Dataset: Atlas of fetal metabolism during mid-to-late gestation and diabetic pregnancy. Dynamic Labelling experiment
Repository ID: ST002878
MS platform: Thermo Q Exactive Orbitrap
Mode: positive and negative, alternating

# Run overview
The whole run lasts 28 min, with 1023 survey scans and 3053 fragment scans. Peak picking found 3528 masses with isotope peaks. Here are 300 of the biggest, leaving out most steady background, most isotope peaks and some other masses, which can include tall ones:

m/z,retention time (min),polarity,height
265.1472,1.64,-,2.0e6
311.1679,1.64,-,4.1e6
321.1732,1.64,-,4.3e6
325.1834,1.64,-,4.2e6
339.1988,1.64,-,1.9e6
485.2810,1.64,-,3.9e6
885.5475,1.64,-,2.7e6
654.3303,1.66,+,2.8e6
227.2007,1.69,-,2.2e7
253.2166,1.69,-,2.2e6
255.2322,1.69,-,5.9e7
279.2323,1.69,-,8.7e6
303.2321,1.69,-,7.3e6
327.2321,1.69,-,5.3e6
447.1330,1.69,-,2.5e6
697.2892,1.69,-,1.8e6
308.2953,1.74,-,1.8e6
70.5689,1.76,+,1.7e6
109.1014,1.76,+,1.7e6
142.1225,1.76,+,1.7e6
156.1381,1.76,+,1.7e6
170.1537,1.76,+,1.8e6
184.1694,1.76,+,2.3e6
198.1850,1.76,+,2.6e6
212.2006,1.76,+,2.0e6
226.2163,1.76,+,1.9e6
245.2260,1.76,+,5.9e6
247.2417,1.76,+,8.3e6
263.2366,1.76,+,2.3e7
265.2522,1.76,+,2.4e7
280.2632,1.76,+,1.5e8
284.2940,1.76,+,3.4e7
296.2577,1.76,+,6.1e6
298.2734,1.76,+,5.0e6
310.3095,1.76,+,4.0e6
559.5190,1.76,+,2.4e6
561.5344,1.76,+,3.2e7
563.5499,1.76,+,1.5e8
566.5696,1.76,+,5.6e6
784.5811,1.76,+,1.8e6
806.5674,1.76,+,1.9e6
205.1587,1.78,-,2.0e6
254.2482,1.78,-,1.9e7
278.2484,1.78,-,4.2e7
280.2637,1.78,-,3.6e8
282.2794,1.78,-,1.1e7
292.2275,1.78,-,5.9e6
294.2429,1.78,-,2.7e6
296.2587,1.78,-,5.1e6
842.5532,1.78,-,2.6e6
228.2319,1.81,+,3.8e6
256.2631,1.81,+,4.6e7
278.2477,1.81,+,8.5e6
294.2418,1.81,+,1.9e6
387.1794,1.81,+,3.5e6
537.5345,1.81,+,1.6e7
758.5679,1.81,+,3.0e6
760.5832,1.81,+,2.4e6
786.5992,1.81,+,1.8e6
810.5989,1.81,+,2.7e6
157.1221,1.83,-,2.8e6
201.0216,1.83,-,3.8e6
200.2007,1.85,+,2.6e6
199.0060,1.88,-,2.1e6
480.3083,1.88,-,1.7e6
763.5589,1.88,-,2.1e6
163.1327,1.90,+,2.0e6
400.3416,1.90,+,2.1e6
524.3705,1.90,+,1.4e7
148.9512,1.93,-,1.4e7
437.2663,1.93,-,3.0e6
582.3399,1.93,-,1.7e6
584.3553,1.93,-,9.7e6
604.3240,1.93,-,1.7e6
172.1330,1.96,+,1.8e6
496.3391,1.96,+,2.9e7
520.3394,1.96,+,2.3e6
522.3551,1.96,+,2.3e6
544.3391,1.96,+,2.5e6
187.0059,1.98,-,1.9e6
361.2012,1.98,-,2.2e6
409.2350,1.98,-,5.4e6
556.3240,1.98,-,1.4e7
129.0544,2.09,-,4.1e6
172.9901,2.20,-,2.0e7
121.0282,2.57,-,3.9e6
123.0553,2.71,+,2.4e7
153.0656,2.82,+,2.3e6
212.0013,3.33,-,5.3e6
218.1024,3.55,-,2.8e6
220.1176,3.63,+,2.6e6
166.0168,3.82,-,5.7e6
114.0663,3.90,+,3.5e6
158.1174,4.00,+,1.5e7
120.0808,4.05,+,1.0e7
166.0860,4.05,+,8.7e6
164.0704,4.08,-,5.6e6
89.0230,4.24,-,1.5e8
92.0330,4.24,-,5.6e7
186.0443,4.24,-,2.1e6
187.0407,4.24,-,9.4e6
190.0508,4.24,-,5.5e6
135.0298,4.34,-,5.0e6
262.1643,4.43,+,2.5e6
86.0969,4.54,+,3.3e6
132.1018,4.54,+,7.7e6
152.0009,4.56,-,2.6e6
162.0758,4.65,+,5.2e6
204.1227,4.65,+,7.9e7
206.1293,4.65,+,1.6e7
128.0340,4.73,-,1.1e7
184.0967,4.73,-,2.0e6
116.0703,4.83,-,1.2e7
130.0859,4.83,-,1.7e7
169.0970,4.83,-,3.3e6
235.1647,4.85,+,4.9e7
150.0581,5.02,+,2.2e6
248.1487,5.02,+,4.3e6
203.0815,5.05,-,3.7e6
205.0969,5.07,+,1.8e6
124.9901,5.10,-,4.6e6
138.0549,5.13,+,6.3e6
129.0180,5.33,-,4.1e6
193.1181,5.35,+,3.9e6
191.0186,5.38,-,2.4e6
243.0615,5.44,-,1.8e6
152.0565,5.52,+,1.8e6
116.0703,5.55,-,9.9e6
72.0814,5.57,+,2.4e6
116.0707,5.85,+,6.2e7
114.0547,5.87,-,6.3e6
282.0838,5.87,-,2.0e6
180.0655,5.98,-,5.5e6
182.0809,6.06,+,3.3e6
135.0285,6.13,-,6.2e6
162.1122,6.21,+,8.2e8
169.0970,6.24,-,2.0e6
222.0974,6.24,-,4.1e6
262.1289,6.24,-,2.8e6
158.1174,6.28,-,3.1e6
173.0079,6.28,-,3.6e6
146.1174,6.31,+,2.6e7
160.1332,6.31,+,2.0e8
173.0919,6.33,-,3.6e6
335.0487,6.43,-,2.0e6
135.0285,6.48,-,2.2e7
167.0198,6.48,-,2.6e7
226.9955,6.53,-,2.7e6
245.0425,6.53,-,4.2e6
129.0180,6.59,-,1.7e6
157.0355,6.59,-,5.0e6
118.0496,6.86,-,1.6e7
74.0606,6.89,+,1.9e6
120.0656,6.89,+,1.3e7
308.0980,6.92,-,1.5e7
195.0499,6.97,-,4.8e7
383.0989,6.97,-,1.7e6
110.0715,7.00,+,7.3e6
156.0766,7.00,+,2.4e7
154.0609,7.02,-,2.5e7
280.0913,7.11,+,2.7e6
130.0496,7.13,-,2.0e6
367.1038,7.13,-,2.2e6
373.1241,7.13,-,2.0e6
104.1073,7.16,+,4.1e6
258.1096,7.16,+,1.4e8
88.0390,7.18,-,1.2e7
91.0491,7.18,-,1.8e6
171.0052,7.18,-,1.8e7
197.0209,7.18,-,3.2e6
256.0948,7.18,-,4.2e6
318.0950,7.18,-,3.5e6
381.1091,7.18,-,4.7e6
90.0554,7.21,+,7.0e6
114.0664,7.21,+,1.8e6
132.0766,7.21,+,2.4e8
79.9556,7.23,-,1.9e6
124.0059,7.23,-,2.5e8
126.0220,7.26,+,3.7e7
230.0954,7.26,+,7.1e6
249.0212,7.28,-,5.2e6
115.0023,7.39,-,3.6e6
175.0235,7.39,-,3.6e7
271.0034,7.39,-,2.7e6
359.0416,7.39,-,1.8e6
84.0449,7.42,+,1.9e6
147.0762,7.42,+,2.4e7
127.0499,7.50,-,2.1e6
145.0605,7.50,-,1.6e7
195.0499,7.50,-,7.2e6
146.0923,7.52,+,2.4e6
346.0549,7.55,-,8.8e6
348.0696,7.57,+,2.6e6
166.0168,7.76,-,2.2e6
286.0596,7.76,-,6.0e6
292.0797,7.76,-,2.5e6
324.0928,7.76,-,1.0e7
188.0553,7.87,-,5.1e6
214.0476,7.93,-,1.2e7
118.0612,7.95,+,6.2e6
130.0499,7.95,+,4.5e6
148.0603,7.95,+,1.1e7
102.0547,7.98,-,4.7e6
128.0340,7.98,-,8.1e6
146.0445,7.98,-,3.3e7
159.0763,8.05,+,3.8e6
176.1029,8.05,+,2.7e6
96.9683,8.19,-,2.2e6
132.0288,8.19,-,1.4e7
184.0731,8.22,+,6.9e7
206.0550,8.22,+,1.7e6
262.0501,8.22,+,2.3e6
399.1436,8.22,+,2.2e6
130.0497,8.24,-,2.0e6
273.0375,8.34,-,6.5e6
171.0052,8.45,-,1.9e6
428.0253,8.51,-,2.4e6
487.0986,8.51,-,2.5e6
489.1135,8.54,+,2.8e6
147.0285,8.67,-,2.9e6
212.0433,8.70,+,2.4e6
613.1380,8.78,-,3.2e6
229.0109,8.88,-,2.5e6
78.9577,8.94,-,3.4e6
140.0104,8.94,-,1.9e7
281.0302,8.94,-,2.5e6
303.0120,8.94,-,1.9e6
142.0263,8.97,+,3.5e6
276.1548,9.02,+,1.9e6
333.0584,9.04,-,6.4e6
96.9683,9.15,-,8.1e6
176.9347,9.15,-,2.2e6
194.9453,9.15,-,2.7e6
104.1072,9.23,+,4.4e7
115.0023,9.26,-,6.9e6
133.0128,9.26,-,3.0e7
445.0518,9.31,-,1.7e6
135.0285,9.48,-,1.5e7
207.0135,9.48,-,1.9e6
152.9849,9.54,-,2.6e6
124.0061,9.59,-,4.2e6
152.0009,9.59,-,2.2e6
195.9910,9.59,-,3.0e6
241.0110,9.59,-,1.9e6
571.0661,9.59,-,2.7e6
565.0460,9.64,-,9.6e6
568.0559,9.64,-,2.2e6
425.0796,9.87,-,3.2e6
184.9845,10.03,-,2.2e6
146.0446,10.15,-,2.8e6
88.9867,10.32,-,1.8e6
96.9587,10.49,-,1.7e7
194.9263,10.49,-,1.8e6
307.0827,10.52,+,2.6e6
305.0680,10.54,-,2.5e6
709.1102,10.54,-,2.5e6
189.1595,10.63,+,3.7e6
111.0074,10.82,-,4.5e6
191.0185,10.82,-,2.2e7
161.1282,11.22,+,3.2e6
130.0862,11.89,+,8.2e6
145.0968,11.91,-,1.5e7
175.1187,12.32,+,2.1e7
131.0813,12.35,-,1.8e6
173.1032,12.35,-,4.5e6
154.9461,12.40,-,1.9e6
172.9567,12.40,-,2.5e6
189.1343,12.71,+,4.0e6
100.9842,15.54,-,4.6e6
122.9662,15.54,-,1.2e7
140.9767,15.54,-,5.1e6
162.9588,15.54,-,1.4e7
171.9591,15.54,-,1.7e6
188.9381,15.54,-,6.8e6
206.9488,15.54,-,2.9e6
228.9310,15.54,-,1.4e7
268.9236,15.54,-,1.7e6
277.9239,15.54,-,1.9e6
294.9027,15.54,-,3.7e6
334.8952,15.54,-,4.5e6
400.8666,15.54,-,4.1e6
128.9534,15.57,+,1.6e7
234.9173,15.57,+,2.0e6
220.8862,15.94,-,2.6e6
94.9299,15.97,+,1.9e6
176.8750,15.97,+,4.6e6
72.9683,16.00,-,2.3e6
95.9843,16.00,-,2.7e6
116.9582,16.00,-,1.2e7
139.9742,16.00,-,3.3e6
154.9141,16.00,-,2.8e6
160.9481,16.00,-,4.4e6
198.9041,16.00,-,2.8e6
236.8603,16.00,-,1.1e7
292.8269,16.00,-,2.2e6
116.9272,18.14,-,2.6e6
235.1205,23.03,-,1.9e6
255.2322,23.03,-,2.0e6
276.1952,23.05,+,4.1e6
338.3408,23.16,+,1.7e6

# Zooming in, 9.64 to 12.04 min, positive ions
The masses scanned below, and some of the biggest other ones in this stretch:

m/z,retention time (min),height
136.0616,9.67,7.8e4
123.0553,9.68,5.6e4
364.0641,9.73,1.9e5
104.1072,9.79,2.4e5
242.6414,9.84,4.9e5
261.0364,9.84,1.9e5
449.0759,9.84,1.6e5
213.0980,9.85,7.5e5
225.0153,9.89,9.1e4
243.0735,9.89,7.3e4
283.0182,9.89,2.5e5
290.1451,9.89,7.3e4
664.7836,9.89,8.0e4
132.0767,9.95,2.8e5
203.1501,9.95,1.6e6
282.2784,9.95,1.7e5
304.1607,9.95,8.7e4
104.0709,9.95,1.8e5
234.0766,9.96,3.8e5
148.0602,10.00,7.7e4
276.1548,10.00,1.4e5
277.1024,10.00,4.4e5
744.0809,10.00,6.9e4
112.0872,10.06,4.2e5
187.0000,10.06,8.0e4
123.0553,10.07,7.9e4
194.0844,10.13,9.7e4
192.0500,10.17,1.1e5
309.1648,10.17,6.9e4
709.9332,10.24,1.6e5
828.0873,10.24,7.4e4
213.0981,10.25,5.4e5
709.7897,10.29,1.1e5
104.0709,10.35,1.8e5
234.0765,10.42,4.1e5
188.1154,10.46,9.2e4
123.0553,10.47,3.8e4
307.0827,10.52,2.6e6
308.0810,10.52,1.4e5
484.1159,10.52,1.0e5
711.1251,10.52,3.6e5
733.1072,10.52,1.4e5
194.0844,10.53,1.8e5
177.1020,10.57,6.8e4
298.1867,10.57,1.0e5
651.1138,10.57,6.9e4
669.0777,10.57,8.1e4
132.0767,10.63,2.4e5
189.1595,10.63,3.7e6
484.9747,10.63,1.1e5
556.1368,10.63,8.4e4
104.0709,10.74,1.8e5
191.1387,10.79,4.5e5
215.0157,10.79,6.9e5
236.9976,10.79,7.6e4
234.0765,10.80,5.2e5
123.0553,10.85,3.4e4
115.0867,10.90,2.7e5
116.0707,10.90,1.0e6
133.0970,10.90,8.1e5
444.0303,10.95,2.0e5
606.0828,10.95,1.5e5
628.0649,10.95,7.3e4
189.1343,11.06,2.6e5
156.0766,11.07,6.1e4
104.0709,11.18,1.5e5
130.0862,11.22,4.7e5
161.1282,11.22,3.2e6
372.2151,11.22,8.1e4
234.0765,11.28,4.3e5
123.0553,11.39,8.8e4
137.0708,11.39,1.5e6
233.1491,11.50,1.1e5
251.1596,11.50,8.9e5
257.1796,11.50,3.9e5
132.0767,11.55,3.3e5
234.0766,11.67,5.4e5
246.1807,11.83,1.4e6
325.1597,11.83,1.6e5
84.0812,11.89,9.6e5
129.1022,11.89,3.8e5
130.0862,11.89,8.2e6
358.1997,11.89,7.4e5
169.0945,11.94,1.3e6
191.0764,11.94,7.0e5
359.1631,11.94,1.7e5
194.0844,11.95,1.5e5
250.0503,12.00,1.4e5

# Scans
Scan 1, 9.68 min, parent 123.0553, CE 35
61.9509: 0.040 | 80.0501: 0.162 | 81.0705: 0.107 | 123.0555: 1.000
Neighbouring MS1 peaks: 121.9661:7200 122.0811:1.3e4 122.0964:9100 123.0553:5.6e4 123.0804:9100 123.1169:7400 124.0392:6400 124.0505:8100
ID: Likely formula C6H6N2O ([M+H]+, ion C6H7N2O+). Estimated probability 0.77.
Annotated peaks:
123.0555: C6H7N2O+ precursor
80.0501: C5H6N+
Possible structures for C6H6N2O [M+H]+ (probability):
Nicotinamide, NC(=O)c1cccnc1 0.38
Isonicotinamide, NC(=O)c1ccncc1 0.18
4H-pyrrolo[1,2-e][1,2,5]oxadiazine, C1=NOc2cccn2C1 0.15
something else 0.29

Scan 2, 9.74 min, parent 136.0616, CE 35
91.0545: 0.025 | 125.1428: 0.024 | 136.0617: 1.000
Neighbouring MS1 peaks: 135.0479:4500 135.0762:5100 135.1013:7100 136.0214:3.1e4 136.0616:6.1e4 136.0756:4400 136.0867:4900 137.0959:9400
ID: The ion is C5H6N5+. A better scan would help confirm this.

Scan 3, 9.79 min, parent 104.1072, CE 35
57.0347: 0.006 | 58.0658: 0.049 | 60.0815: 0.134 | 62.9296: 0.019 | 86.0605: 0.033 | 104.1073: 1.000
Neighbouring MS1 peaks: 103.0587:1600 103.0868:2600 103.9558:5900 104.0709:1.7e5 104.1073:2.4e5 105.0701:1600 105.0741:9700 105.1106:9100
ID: Tentatively Choline, C[N+](C)(C)CCO or a related isomer (C5H14NO, [M]+). Estimated probability 0.57. Likely class: Organonitrogen compounds.
Annotated peaks:
104.1073: C5H14NO+ precursor
60.0815: C3H10N+
58.0658: C3H8N+
Possible structures for C5H14NO [M]+ (probability):
Choline, C[N+](C)(C)CCO 0.37
something else 0.63

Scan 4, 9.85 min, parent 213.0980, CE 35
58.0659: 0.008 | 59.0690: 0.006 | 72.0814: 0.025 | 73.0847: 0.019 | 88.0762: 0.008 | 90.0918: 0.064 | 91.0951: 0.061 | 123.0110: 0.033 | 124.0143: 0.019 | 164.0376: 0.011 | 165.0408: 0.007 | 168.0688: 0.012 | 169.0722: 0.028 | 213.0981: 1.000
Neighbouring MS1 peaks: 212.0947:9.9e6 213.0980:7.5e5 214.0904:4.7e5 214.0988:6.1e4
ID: The ion is C7H18NO4S+. Estimated probability 0.98. Likely class: Organic sulfonic acids and derivatives. What was isolated is the M+1 isotope of that ion.

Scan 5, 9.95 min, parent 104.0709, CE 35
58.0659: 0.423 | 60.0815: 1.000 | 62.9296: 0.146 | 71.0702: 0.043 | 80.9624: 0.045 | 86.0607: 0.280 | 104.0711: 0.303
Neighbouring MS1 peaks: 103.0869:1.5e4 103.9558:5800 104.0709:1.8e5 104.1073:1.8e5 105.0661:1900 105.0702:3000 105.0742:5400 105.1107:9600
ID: [M+H]+ of C4H9NO2; probably 3-aminoisobutanoic acid, CC(CN)C(=O)O or a near isomer. Estimated probability 0.81. Likely class: Carboxylic acids and derivatives. The spectrum may be mixed.
Annotated peaks:
104.0711: C4H10NO2+ precursor
86.0607: C4H8NO+
60.0815: C3H10N+
58.0659: C3H8N+
Possible structures for C4H9NO2 [M+H]+ (probability):
3-aminoisobutanoic acid, CC(CN)C(=O)O 0.45
something else 0.55

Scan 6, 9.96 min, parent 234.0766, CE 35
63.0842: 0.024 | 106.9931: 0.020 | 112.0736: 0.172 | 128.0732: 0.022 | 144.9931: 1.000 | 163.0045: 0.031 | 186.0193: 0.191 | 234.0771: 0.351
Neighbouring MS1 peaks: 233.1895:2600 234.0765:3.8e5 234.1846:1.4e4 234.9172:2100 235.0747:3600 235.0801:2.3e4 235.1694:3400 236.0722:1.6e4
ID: Tentatively C[N+](C)(CCO)CCCS(=O)(=O)[O-] (C7H17NO4S, [M+Na]+). Estimated probability 0.53. Likely class: Organic sulfonic acids and derivatives.
Annotated peaks:
234.0771: C7H17NNaO4S+ precursor
144.9931: C3H6NaO3S+
112.0736: C4H11NNaO+
Possible structures for C7H17NO4S [M+Na]+ (probability):
C[N+](C)(CCO)CCCS(=O)(=O)[O-] 0.53
something else 0.47

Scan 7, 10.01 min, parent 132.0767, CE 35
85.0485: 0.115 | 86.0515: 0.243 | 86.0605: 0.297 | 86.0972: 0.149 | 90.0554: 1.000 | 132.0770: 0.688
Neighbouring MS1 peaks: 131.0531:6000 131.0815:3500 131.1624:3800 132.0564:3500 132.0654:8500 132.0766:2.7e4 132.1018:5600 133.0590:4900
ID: Likely formula C4H9N3O2 ([M+H]+, ion C4H10N3O2+). Estimated probability 0.83. Likely class: Carboxylic acids and derivatives.
Annotated peaks:
132.0770: C4H10N3O2+ precursor
90.0554: C3H8NO2+
Possible structures for C4H9N3O2 [M+H]+ (probability):
Creatine, CN(CC(=O)O)C(=N)N 0.44
something else 0.56

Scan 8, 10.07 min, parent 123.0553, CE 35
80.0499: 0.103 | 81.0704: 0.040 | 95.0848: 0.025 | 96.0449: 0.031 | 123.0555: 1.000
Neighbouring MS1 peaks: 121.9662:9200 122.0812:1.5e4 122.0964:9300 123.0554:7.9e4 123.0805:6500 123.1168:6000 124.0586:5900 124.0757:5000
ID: Tentatively Nicotinamide, NC(=O)c1cccnc1 or a related isomer (C6H6N2O, [M+H]+). Estimated probability 0.64. Likely class: Pyridines and derivatives.
Annotated peaks:
123.0555: C6H7N2O+ precursor
96.0449: C5H6NO+
80.0499: C5H6N+
Possible structures for C6H6N2O [M+H]+ (probability):
Nicotinamide, NC(=O)c1cccnc1 0.34
Isonicotinamide, NC(=O)c1ccncc1 0.18
something else 0.48

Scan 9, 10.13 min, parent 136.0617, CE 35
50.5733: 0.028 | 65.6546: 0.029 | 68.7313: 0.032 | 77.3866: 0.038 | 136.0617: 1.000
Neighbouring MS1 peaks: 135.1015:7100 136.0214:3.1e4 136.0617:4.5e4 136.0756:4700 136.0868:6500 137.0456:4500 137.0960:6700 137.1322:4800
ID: The ion is C5H6N5+. A better scan would help confirm this.

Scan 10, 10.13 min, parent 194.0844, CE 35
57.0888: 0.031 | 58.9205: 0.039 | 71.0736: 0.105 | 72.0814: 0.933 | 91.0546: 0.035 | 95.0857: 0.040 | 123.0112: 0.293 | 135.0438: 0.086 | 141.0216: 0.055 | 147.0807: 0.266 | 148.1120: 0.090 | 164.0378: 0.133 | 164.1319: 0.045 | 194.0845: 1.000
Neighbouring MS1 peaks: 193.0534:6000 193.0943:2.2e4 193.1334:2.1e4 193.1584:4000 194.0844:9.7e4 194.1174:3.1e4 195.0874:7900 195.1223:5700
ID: Best ion formula, uncertain: C7H16NO3S+. Estimated probability 0.77.
Annotated peaks:
194.0845: C7H16NO3S+ precursor
164.0378: C5H10NO3S+
123.0112: C3H7O3S+
95.0857: C7H11+
72.0814: C4H10N+

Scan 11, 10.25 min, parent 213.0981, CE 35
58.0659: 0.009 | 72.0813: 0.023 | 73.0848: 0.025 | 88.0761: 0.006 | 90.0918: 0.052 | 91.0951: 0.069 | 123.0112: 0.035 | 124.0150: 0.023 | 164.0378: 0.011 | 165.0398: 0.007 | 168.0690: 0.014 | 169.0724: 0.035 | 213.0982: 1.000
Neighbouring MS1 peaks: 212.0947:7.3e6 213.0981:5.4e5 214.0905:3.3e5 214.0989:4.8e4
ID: The ion is C7H18NO4S+. What was isolated is the M+1 isotope of that ion.

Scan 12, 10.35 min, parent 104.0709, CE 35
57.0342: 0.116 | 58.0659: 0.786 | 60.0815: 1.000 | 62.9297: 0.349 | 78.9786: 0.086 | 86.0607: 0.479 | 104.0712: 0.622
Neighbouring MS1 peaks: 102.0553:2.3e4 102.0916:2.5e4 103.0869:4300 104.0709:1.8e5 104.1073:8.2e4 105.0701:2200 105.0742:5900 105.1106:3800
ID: [M+H]+ of C4H9NO2; probably 3-aminoisobutanoic acid, CC(CN)C(=O)O or a near isomer. Estimated probability 0.81. Likely class: Carboxylic acids and derivatives.
Annotated peaks:
104.0712: C4H10NO2+ precursor
86.0607: C4H8NO+
60.0815: C3H10N+
58.0659: C3H8N+
57.0342: C3H5O+
Possible structures for C4H9NO2 [M+H]+ (probability):
3-aminoisobutanoic acid, CC(CN)C(=O)O 0.45
something else 0.55

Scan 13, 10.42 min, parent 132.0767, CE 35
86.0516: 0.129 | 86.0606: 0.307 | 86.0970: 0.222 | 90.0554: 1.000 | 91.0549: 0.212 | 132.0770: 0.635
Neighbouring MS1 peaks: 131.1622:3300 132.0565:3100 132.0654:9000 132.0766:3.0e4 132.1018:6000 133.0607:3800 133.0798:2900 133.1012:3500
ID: Fragments with one fitting formula: 90.0554 C3H8NO2+, 86.0606 C4H8NO+. Candidate ion formulas, none certain: C4H10N3O2+, score 0.23.

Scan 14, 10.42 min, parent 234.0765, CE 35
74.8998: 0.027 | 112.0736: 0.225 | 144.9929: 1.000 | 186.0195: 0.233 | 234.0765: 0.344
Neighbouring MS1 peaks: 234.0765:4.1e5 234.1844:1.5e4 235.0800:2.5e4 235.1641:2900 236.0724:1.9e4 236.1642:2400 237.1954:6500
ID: Tentatively C[N+](C)(CCO)CCCS(=O)(=O)[O-] (C7H17NO4S, [M+Na]+). Estimated probability 0.52. Likely class: Organic sulfonic acids and derivatives.
Annotated peaks:
234.0765: C7H17NNaO4S+ precursor
144.9929: C3H6NaO3S+
112.0736: C4H11NNaO+
Possible structures for C7H17NO4S [M+Na]+ (probability):
C[N+](C)(CCO)CCCS(=O)(=O)[O-] 0.52
something else 0.48

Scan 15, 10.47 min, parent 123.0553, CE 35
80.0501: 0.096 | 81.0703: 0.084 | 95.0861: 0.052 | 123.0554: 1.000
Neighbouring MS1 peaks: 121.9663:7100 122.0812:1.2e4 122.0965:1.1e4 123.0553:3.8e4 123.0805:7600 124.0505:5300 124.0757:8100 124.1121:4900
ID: Best ion formula, uncertain: C6H7N2O+.

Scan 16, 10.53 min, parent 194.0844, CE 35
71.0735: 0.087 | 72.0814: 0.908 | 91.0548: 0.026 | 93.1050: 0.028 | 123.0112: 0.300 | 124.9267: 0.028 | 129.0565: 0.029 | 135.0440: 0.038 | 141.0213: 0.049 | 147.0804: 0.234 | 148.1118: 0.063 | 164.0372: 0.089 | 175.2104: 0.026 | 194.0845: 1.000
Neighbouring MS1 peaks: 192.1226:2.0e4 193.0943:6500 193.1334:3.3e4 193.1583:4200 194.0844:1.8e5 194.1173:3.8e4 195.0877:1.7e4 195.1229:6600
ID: Best ion formula, uncertain: C7H16NO3S+. Estimated probability 0.77.
Annotated peaks:
194.0845: C7H16NO3S+ precursor
164.0372: C5H10NO3S+
123.0112: C3H7O3S+
72.0814: C4H10N+

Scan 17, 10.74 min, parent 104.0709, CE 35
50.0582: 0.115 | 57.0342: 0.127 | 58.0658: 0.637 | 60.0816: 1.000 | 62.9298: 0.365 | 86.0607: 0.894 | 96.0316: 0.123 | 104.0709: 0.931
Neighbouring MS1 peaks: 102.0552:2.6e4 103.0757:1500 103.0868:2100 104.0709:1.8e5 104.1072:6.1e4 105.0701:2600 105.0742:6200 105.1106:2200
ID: [M+H]+ of C4H9NO2; probably 3-aminoisobutanoic acid, CC(CN)C(=O)O or a near isomer. Estimated probability 0.82. Likely class: Carboxylic acids and derivatives.
Annotated peaks:
104.0709: C4H10NO2+ precursor
86.0607: C4H8NO+
60.0816: C3H10N+
58.0658: C3H8N+
57.0342: C3H5O+
Possible structures for C4H9NO2 [M+H]+ (probability):
3-aminoisobutanoic acid, CC(CN)C(=O)O 0.46
something else 0.54

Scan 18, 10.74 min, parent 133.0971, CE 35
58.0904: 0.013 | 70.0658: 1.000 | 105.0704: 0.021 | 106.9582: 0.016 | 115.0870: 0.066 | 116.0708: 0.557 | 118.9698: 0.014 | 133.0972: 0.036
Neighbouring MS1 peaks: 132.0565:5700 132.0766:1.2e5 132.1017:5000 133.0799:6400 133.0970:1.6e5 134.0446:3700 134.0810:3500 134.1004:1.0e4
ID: Likely Ornithine, NCCCC(N)C(=O)O (C5H12N2O2, [M+H]+). Estimated probability 0.83. Likely class: Carboxylic acids and derivatives.
Annotated peaks:
133.0972: C5H13N2O2+ precursor
116.0708: C5H10NO2+
115.0870: C5H11N2O+
70.0658: C4H8N+
Possible structures for C5H12N2O2 [M+H]+ (probability):
Ornithine, NCCCC(N)C(=O)O 0.83
something else 0.17

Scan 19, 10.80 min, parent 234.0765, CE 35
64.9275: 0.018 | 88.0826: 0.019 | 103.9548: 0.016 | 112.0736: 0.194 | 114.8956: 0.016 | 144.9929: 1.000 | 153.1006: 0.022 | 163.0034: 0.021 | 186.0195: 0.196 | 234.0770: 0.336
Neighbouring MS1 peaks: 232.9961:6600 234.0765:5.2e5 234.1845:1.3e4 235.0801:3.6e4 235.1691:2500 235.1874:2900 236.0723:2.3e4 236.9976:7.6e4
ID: Tentatively C[N+](C)(CCO)CCCS(=O)(=O)[O-] (C7H17NO4S, [M+Na]+). Estimated probability 0.52. Likely class: Organic sulfonic acids and derivatives.
Annotated peaks:
234.0770: C7H17NNaO4S+ precursor
144.9929: C3H6NaO3S+
112.0736: C4H11NNaO+
Possible structures for C7H17NO4S [M+Na]+ (probability):
C[N+](C)(CCO)CCCS(=O)(=O)[O-] 0.52
something else 0.48

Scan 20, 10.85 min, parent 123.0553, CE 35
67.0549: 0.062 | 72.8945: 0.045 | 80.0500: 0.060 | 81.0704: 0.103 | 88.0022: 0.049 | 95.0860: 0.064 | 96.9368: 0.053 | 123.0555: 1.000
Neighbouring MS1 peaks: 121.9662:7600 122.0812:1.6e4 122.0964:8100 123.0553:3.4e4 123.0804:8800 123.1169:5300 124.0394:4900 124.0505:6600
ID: The ion is C6H7N2O+.

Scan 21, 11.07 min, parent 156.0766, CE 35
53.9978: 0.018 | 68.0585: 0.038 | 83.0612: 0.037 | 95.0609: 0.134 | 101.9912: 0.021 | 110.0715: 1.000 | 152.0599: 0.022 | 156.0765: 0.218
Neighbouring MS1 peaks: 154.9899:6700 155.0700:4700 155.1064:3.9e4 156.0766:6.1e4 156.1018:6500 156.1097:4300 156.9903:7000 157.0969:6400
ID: Likely histidine, NC(Cc1c[nH]cn1)C(=O)O (C6H9N3O2, [M+H]+). Estimated probability 0.89.
Annotated peaks:
156.0765: C6H10N3O2+ precursor
110.0715: C5H8N3+ histidine immonium
95.0609: C5H7N2+
Possible structures for C6H9N3O2 [M+H]+ (probability):
histidine, NC(Cc1c[nH]cn1)C(=O)O 0.89
something else 0.11

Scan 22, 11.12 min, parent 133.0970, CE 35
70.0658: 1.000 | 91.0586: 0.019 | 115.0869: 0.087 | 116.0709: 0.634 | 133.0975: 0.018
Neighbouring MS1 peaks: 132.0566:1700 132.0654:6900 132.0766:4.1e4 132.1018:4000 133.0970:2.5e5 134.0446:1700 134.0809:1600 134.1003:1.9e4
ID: Likely Ornithine, NCCCC(N)C(=O)O (C5H12N2O2, [M+H]+). Estimated probability 0.83. Likely class: Carboxylic acids and derivatives.
Annotated peaks:
133.0975: C5H13N2O2+ precursor
116.0709: C5H10NO2+
115.0869: C5H11N2O+
70.0658: C4H8N+
Possible structures for C5H12N2O2 [M+H]+ (probability):
Ornithine, NCCCC(N)C(=O)O 0.83
something else 0.17

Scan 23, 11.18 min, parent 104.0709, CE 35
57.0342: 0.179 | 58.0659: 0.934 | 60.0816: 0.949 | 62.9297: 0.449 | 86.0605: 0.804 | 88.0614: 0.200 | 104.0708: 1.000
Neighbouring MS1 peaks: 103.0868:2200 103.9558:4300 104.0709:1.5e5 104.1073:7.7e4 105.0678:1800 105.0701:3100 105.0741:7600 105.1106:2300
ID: [M+H]+ of C4H9NO2; probably 3-aminoisobutanoic acid, CC(CN)C(=O)O or a near isomer. Estimated probability 0.81.
Annotated peaks:
104.0708: C4H10NO2+ precursor
86.0605: C4H8NO+
60.0816: C3H10N+
58.0659: C3H8N+
57.0342: C3H5O+
Possible structures for C4H9NO2 [M+H]+ (probability):
3-aminoisobutanoic acid, CC(CN)C(=O)O 0.46
something else 0.54

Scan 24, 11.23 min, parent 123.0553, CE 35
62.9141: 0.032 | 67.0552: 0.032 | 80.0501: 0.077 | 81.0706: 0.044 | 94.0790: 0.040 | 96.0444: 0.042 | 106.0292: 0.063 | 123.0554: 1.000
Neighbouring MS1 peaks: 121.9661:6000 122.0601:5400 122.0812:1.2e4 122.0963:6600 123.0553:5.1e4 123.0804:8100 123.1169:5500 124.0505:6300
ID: Tentatively Nicotinamide, NC(=O)c1cccnc1 or a related isomer (C6H6N2O, [M+H]+). Estimated probability 0.60. Likely class: Pyridines and derivatives.
Annotated peaks:
123.0554: C6H7N2O+ precursor
106.0292: C6H4NO+
96.0444: C5H6NO+
80.0501: C5H6N+
67.0552: C5H7+
Possible structures for C6H6N2O [M+H]+ (probability):
Nicotinamide, NC(=O)c1cccnc1 0.32
Isonicotinamide, NC(=O)c1ccncc1 0.18
something else 0.50

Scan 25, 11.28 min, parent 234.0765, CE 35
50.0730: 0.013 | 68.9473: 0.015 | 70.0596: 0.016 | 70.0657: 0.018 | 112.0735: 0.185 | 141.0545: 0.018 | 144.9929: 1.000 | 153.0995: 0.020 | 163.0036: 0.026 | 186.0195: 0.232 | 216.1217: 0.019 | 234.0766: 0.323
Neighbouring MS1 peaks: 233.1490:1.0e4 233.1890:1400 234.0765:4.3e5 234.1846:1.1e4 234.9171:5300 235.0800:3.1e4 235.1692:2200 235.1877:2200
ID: Tentatively C[N+](C)(CCO)CCCS(=O)(=O)[O-] (C7H17NO4S, [M+Na]+). Estimated probability 0.52. Likely class: Organic sulfonic acids and derivatives.
Annotated peaks:
234.0766: C7H17NNaO4S+ precursor
144.9929: C3H6NaO3S+
112.0735: C4H11NNaO+
Possible structures for C7H17NO4S [M+Na]+ (probability):
C[N+](C)(CCO)CCCS(=O)(=O)[O-] 0.52
something else 0.48

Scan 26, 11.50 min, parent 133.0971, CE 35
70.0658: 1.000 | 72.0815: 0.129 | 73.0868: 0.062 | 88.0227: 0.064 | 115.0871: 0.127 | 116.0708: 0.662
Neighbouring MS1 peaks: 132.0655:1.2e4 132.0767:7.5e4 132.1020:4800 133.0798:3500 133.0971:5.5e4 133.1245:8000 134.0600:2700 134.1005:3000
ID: Likely Ornithine, NCCCC(N)C(=O)O (C5H12N2O2, [M+H]+). Estimated probability 0.82.
Annotated peaks:
116.0708: C5H10NO2+
115.0871: C5H11N2O+
72.0815: C4H10N+
70.0658: C4H8N+
Possible structures for C5H12N2O2 [M+H]+ (probability):
Ornithine, NCCCC(N)C(=O)O 0.82
something else 0.18

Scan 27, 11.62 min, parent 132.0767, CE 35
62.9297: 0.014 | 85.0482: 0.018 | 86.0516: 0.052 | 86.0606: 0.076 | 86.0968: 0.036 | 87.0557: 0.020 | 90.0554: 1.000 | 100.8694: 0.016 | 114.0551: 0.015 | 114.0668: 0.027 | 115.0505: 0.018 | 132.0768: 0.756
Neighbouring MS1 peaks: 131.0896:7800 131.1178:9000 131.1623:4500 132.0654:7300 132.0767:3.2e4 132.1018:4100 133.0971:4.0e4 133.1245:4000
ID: Likely Creatine, CN(CC(=O)O)C(=N)N (C4H9N3O2, [M+H]+). Estimated probability 0.87. Likely class: Carboxylic acids and derivatives.
Annotated peaks:
132.0768: C4H10N3O2+ precursor
90.0554: C3H8NO2+
Possible structures for C4H9N3O2 [M+H]+ (probability):
Creatine, CN(CC(=O)O)C(=N)N 0.87
something else 0.13

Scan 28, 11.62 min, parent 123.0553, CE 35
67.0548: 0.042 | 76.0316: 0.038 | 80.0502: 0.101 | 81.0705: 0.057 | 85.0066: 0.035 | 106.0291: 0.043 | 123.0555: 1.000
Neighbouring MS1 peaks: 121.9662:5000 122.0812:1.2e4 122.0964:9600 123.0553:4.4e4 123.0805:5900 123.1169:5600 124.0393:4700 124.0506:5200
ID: Tentatively Nicotinamide, NC(=O)c1cccnc1 or a related isomer (C6H6N2O, [M+H]+). Estimated probability 0.64.
Annotated peaks:
123.0555: C6H7N2O+ precursor
106.0291: C6H4NO+
80.0502: C5H6N+
67.0548: C5H7+
Possible structures for C6H6N2O [M+H]+ (probability):
Nicotinamide, NC(=O)c1cccnc1 0.36
Isonicotinamide, NC(=O)c1ccncc1 0.10
something else 0.54

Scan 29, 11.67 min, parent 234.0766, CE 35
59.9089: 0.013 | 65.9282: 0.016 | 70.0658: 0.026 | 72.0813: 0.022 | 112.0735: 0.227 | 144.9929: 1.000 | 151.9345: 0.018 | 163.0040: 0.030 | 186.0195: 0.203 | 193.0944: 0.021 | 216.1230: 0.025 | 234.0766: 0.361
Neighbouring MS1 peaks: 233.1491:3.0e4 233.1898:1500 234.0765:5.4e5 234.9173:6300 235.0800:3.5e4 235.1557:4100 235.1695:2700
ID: Tentatively C[N+](C)(CCO)CCCS(=O)(=O)[O-] (C7H17NO4S, [M+Na]+). Estimated probability 0.52. Likely class: Organic sulfonic acids and derivatives.
Annotated peaks:
234.0766: C7H17NNaO4S+ precursor
144.9929: C3H6NaO3S+
112.0735: C4H11NNaO+
Possible structures for C7H17NO4S [M+Na]+ (probability):
C[N+](C)(CCO)CCCS(=O)(=O)[O-] 0.52
something else 0.48

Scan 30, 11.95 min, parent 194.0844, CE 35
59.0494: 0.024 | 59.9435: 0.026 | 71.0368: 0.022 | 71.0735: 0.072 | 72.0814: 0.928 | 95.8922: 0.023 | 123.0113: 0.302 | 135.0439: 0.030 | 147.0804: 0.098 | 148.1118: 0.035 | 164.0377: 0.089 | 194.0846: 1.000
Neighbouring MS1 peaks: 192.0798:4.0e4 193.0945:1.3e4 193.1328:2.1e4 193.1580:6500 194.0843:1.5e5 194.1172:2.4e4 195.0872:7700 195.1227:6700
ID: Best ion formula, uncertain: C7H16NO3S+. Estimated probability 0.77.
Annotated peaks:
194.0846: C7H16NO3S+ precursor
164.0377: C5H10NO3S+
123.0113: C3H7O3S+
72.0814: C4H10N+

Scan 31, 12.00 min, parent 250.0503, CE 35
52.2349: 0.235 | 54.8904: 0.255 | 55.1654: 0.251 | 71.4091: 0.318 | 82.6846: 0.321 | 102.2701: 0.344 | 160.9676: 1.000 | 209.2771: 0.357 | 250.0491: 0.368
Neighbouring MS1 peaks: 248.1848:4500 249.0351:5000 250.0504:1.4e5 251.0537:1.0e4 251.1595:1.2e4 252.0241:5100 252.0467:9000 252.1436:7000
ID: The ion is C7H17KNO4S+. Another ion of the same compound would help confirm this. Much of the strong signal is not assigned to this ion.

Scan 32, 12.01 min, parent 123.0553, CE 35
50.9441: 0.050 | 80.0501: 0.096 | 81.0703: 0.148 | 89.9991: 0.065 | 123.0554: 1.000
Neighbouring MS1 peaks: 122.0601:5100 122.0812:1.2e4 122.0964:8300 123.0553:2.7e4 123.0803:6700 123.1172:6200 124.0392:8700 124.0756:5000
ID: Best ion formula, uncertain: C6H7N2O+.

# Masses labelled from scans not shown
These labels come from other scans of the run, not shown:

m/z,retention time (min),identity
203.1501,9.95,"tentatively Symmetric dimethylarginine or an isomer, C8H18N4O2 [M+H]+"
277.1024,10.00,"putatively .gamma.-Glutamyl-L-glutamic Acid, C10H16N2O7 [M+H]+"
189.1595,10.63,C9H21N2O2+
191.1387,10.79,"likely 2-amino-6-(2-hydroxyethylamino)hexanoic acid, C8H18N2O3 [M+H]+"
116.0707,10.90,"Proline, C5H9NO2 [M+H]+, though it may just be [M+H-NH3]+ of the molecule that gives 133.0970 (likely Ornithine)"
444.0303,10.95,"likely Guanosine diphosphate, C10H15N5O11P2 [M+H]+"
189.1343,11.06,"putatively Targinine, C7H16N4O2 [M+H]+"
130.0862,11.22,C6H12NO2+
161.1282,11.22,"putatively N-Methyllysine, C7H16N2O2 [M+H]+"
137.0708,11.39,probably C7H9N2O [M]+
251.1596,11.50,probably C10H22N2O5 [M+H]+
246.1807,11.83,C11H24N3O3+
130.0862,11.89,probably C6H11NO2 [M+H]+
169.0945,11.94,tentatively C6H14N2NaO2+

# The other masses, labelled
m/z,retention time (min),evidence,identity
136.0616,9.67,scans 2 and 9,probably C5H6N5+
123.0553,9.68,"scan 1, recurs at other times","probably C6H6N2O [M+H]+ (perhaps background, or a peak's tail)"
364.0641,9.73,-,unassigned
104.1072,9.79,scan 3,"tentatively Choline or an isomer, C5H14NO [M]+"
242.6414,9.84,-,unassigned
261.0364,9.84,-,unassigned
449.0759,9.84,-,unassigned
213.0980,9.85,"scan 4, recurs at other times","perhaps an isotope peak of C7H18NO4S+ (perhaps background, or a peak's tail)"
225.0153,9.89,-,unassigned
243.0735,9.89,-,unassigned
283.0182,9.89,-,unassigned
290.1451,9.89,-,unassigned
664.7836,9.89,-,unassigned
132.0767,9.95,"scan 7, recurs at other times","probably C4H9N3O2 [M+H]+ (perhaps background, or a peak's tail)"
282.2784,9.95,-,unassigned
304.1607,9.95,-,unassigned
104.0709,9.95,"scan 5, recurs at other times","likely 3-aminoisobutanoic acid or an isomer, C4H9NO2 [M+H]+ (the spectrum may be mixed) (perhaps background, or a peak's tail)"
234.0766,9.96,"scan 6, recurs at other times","tentatively C[N+](C)(CCO)CCCS(=O)(=O)[O-], C7H17NO4S [M+Na]+, usually a lab contaminant (perhaps background, or a peak's tail)"
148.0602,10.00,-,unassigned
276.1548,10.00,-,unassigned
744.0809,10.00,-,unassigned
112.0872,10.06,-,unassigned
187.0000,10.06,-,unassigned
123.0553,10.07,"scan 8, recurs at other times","tentatively Nicotinamide or an isomer, C6H6N2O [M+H]+ (perhaps background, or a peak's tail)"
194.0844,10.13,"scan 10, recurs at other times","tentatively C7H16NO3S+ (perhaps background, or a peak's tail)"
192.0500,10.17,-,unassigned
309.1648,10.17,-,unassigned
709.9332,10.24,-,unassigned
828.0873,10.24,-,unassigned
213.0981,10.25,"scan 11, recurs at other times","perhaps an isotope peak of C7H18NO4S+ (perhaps background, or a peak's tail)"
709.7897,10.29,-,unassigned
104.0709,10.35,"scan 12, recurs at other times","likely 3-aminoisobutanoic acid or an isomer, C4H9NO2 [M+H]+ (perhaps background, or a peak's tail)"
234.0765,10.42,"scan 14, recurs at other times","tentatively C[N+](C)(CCO)CCCS(=O)(=O)[O-], C7H17NO4S [M+Na]+, usually a lab contaminant (perhaps background, or a peak's tail)"
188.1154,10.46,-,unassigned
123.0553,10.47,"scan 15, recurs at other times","tentatively C6H7N2O+ (perhaps background, or a peak's tail)"
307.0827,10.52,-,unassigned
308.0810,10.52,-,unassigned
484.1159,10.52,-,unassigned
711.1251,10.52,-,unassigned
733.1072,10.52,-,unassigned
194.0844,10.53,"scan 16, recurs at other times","tentatively C7H16NO3S+ (perhaps background, or a peak's tail)"
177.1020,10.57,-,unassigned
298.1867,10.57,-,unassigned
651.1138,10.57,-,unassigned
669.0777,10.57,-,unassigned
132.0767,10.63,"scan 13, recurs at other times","unassigned (perhaps background, or a peak's tail)"
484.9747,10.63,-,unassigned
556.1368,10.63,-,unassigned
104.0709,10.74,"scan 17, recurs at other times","likely 3-aminoisobutanoic acid or an isomer, C4H9NO2 [M+H]+ (perhaps background, or a peak's tail)"
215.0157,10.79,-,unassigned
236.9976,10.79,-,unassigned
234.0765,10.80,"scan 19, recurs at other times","tentatively C[N+](C)(CCO)CCCS(=O)(=O)[O-], C7H17NO4S [M+Na]+, usually a lab contaminant (perhaps background, or a peak's tail)"
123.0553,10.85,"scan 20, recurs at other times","probably C6H7N2O+ (perhaps background, or a peak's tail)"
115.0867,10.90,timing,probably [M+H-H2O]+ of the molecule that gives 133.0970 (likely Ornithine)
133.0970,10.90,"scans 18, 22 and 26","likely Ornithine, C5H12N2O2 [M+H]+"
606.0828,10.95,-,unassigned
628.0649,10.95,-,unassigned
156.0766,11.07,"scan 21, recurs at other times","likely histidine, C6H9N3O2 [M+H]+ (perhaps background, or a peak's tail)"
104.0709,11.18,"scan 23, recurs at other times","likely 3-aminoisobutanoic acid or an isomer, C4H9NO2 [M+H]+ (perhaps background, or a peak's tail)"
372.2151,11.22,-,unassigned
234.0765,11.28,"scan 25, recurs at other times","tentatively C[N+](C)(CCO)CCCS(=O)(=O)[O-], C7H17NO4S [M+Na]+, usually a lab contaminant (perhaps background, or a peak's tail)"
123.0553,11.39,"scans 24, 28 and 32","tentatively Nicotinamide or an isomer, C6H6N2O [M+H]+"
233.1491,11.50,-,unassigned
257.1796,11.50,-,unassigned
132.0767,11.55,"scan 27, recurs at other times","likely Creatine, C4H9N3O2 [M+H]+ (perhaps background, or a peak's tail)"
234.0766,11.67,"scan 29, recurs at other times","tentatively C[N+](C)(CCO)CCCS(=O)(=O)[O-], C7H17NO4S [M+Na]+, usually a lab contaminant (perhaps background, or a peak's tail)"
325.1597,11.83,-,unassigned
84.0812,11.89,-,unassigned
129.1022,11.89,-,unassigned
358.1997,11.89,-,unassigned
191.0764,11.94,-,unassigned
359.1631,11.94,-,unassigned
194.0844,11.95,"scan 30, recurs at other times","tentatively C7H16NO3S+ (perhaps background, or a peak's tail)"
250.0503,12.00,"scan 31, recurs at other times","probably C7H17KNO4S+ (the spectrum may be mixed) (perhaps background, or a peak's tail)"

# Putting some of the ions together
- At 10.90 min, 2 masses probably come from one molecule, likely Ornithine (C5H12N2O2): 133.0970 [M+H]+ and 115.0867 [M+H-H2O]+.